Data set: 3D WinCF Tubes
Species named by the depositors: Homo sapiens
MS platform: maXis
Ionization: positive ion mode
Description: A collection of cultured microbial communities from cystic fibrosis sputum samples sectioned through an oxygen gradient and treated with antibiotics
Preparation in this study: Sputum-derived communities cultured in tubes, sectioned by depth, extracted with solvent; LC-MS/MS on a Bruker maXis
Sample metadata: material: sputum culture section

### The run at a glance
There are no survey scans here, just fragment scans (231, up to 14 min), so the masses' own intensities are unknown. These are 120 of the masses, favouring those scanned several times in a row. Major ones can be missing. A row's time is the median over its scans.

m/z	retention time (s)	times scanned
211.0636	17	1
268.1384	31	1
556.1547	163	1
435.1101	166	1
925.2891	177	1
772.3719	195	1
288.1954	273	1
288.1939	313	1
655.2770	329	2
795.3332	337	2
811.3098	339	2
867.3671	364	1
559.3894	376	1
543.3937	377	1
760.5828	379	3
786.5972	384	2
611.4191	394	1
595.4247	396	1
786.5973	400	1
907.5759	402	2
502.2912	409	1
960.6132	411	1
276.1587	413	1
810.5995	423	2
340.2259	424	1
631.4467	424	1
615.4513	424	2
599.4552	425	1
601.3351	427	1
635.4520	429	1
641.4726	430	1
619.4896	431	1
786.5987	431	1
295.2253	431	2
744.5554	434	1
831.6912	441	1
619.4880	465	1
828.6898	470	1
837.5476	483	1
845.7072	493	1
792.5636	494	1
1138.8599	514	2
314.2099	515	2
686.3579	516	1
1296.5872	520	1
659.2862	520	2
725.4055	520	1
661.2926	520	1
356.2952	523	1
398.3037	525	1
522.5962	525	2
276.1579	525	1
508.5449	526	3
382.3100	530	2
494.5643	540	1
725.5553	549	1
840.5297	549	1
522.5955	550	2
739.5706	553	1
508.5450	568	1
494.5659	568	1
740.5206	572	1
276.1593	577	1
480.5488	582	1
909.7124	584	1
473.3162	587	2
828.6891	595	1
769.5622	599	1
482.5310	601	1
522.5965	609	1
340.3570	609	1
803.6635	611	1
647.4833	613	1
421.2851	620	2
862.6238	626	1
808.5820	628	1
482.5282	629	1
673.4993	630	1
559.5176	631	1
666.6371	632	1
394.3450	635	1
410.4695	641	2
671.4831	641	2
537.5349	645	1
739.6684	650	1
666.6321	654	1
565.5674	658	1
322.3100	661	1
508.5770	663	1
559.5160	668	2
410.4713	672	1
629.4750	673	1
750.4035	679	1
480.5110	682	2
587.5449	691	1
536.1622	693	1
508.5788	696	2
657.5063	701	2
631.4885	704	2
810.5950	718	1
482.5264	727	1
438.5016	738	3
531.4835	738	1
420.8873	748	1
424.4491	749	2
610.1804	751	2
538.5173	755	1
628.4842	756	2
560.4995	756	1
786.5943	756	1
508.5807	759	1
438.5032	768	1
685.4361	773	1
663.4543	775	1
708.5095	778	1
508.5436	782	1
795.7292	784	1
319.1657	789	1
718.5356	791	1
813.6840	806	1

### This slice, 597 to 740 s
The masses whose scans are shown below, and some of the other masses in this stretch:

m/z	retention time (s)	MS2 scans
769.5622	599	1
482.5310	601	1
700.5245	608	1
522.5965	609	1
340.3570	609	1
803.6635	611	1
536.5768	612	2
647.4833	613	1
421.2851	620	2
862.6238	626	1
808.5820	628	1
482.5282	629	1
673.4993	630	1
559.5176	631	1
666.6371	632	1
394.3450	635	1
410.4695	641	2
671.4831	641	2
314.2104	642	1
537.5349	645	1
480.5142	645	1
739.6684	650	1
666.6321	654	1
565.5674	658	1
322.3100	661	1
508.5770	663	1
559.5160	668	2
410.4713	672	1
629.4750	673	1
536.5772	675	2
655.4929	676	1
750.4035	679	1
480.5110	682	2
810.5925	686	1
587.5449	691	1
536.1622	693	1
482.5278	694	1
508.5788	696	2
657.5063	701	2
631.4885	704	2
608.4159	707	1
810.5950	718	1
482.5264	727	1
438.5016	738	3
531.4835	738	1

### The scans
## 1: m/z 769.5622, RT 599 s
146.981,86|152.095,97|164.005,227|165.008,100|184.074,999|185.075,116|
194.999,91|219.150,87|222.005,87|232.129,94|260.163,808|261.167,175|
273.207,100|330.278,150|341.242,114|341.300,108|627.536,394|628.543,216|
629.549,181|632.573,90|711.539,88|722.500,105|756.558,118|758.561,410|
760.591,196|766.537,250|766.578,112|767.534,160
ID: Ion formula probably C43H79NO8P+. The selected precursor is its M+1 isotope peak.

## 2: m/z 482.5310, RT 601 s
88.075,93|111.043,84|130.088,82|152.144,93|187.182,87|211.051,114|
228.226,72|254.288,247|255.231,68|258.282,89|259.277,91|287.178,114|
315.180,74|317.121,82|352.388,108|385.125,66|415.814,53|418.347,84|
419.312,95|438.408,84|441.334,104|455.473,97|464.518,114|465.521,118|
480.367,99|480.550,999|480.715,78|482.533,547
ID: Mass differences fit H2O to 464.518. By mass alone: 152.144 C10H18N+, 88.075 C4H10NO+.

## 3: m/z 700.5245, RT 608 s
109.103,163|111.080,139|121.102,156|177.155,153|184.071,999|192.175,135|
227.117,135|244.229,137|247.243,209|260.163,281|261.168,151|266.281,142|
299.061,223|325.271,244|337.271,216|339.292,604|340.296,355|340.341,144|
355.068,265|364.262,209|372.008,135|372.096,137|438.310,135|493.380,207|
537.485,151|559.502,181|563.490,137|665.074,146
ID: The ion is best explained as C39H75NO7P+.
Assigned peaks:
537.485 C34H65O4+ loss of C5H10NO3P
493.380 C30H54O3P+
438.310 C25H45NO3P+
337.271 C21H37O3+
325.271 C20H37O3+
266.281 C18H36N+
260.163 C16H22NO2+
247.243 C18H31+
192.175 C13H22N+
121.102 C9H13+
111.080 C7H11O+

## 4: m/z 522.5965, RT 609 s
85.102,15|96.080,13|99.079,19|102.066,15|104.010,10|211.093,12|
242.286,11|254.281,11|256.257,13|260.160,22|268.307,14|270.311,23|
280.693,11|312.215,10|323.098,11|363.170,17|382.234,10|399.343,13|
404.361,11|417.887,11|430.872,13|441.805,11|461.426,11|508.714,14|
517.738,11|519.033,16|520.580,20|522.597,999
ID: Ion formula probably C36H76N+.

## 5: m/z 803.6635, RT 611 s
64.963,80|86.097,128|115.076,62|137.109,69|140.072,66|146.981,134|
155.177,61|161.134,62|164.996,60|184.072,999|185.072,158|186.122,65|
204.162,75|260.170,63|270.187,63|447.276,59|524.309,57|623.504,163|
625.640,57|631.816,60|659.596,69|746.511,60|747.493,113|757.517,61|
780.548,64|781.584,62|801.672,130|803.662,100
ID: Likely formula C45H88NO7P ([M+NH4]+, ion C45H92N2O7P+).
Assigned peaks:
803.662 precursor
623.504 C34H72O7P+ loss of C11H20N2
140.072 C7H10NO2+
115.076 C6H11O2+
86.097 C5H12N+

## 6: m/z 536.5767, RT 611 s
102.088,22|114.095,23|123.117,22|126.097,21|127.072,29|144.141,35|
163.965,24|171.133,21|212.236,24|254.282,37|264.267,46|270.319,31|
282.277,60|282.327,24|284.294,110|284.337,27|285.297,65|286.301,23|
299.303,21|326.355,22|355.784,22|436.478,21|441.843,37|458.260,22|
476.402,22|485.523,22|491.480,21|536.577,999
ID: Ion formula probably C36H74NO+.

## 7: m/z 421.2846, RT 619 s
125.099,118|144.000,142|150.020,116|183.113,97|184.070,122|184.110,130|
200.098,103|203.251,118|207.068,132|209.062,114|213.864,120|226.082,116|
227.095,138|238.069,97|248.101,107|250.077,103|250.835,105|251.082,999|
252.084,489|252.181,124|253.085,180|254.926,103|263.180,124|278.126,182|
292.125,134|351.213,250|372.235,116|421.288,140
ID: Ion formula probably C27H37N2O2+. Much of the strong signal is not assigned to this ion.

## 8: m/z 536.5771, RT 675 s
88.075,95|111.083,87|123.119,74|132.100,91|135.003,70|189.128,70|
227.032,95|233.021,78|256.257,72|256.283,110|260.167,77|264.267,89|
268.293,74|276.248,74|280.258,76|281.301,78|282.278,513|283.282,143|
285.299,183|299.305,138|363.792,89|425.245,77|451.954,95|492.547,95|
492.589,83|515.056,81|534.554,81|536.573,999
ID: Ion formula probably C36H74NO+.

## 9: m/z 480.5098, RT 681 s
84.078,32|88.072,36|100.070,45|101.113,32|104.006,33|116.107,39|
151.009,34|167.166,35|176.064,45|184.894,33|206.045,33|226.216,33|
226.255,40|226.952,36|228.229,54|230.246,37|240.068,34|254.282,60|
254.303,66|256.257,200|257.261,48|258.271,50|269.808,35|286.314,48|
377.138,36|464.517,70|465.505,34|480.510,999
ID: Ion formula probably C32H66NO+. A better scan would help confirm this.

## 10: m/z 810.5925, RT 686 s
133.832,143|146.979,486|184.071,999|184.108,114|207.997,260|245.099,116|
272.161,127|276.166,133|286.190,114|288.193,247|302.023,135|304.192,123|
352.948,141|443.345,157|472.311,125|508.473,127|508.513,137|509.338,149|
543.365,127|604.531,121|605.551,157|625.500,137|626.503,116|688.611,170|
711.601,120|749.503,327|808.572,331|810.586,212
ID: Ion formula probably C46H85NO8P+. A better scan would help confirm this.

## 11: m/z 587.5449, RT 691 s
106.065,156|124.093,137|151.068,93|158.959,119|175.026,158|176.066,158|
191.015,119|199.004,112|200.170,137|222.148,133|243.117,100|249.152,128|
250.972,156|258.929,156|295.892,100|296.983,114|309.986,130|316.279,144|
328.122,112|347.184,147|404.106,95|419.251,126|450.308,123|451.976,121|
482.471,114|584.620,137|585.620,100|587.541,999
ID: Composition C36H72N2NaO2+; not identified further. This ion alone may not settle the call.

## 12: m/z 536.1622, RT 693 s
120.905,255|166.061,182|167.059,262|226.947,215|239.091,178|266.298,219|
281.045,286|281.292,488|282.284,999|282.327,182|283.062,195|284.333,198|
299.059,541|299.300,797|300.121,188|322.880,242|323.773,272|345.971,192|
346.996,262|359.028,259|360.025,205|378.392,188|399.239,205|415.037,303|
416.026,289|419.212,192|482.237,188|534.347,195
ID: Likely siloxane background ion. A better scan would help confirm this.

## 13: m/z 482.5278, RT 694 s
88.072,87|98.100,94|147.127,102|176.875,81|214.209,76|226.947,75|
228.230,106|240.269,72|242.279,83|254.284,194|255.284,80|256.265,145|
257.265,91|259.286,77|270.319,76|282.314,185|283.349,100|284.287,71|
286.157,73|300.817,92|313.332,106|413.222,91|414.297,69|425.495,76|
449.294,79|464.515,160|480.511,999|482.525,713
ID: Mass differences fit H2O to 464.515. Ranked ion formulas (unconfirmed): C32H68NO+, score 0.71. The first would be C32H67NO as [M+H]+. Under C32H68NO+: assigned ions: 464.515 C32H66N+, 282.314 C19H40N+, 254.284 C17H36N+, 240.269 C16H34N+, 228.230 C14H30NO+.

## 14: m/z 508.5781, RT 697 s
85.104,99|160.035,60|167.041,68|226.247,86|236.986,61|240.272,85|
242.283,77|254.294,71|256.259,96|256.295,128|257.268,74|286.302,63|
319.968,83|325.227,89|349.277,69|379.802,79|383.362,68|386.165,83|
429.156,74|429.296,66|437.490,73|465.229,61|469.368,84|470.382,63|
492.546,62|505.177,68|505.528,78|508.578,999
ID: Ion formula probably C35H74N+. A better scan would help confirm this.

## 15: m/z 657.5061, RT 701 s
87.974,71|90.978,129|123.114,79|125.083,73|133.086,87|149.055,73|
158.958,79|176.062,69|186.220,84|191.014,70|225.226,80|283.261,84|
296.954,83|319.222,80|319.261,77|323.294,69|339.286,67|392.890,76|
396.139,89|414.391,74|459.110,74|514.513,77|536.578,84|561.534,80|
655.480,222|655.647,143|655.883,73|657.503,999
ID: Ion formula probably C39H70NaO6+. This ion alone may not settle the call.

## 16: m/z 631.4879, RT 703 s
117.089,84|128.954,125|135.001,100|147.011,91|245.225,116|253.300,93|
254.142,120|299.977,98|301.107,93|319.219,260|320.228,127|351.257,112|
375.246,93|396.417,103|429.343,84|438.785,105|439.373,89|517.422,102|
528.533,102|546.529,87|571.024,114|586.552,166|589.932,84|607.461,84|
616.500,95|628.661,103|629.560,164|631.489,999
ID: Ion formula probably C39H67O6+. A better scan would help confirm this.

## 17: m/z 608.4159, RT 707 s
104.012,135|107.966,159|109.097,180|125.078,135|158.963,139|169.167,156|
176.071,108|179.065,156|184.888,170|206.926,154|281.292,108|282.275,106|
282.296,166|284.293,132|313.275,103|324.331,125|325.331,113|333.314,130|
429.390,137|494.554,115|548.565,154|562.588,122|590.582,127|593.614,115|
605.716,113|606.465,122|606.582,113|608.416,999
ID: Ion formula probably C38H55N3NaO2+. This ion alone may not settle the call.

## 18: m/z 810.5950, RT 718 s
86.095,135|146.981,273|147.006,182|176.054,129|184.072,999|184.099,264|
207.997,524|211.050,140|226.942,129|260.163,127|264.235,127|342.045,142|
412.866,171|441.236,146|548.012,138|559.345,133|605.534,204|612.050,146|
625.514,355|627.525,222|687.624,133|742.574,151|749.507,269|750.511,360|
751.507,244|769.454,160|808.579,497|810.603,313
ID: Likely formula C46H84NO8P ([M+H]+, ion C46H85NO8P+). Likely class: Glycerophospholipids. A better scan would help confirm this.
Assigned peaks:
810.603 precursor
742.574 C42H81NO7P+ loss of C4H4O
260.163 C16H22NO2+
211.050 C10H12O3P+
176.054 C6H10NO5+
86.095 C5H12N+

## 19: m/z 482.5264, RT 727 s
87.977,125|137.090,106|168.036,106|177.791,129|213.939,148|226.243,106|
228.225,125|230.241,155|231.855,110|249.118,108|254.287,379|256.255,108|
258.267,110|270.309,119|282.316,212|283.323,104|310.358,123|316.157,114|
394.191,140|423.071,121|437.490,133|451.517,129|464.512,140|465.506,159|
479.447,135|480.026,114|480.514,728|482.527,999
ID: Ion formula probably C32H68NO+. A better scan would help confirm this.

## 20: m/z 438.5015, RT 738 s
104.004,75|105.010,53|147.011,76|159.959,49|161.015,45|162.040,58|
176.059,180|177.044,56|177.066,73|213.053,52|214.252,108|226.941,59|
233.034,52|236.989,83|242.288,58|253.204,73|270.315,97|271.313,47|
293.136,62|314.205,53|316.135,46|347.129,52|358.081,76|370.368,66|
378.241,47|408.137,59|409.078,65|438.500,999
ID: Ion formula probably C30H64N+. A better scan would help confirm this.

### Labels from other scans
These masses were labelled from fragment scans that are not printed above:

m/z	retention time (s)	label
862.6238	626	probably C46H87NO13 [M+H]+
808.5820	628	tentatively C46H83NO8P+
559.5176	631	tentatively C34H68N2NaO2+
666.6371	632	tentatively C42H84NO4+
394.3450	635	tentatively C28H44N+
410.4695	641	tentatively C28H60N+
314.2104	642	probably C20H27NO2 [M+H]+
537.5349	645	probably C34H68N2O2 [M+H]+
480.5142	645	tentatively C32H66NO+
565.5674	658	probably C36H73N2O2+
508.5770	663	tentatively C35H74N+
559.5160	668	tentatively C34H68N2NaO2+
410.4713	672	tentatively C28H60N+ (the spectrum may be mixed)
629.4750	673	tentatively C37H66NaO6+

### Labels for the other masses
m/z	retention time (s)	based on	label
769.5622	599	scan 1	perhaps an isotope peak of C43H79NO8P+
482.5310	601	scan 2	unassigned
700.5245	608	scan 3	C39H75NO7P+
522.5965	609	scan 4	tentatively C36H76N+
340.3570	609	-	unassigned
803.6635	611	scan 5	probably C45H88NO7P [M+NH4]+
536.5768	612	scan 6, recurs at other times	tentatively C36H74NO+ (perhaps background, or a peak's tail)
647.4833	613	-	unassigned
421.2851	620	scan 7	tentatively C27H37N2O2+ (the spectrum may be mixed)
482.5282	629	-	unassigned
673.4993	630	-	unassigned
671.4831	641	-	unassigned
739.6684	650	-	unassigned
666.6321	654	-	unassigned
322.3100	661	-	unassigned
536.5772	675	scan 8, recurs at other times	tentatively C36H74NO+ (perhaps background, or a peak's tail)
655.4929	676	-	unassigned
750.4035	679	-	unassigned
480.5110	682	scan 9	tentatively C32H66NO+
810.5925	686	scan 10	tentatively C46H85NO8P+
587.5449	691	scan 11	probably C36H72N2NaO2+
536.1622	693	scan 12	probably a siloxane background ion
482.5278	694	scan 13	unassigned
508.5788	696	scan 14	tentatively C35H74N+
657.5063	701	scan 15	tentatively C39H70NaO6+
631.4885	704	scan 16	tentatively C39H67O6+
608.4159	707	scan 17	tentatively C38H55N3NaO2+
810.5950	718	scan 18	probably C46H84NO8P [M+H]+
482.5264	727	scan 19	tentatively C32H68NO+
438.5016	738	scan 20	tentatively C30H64N+
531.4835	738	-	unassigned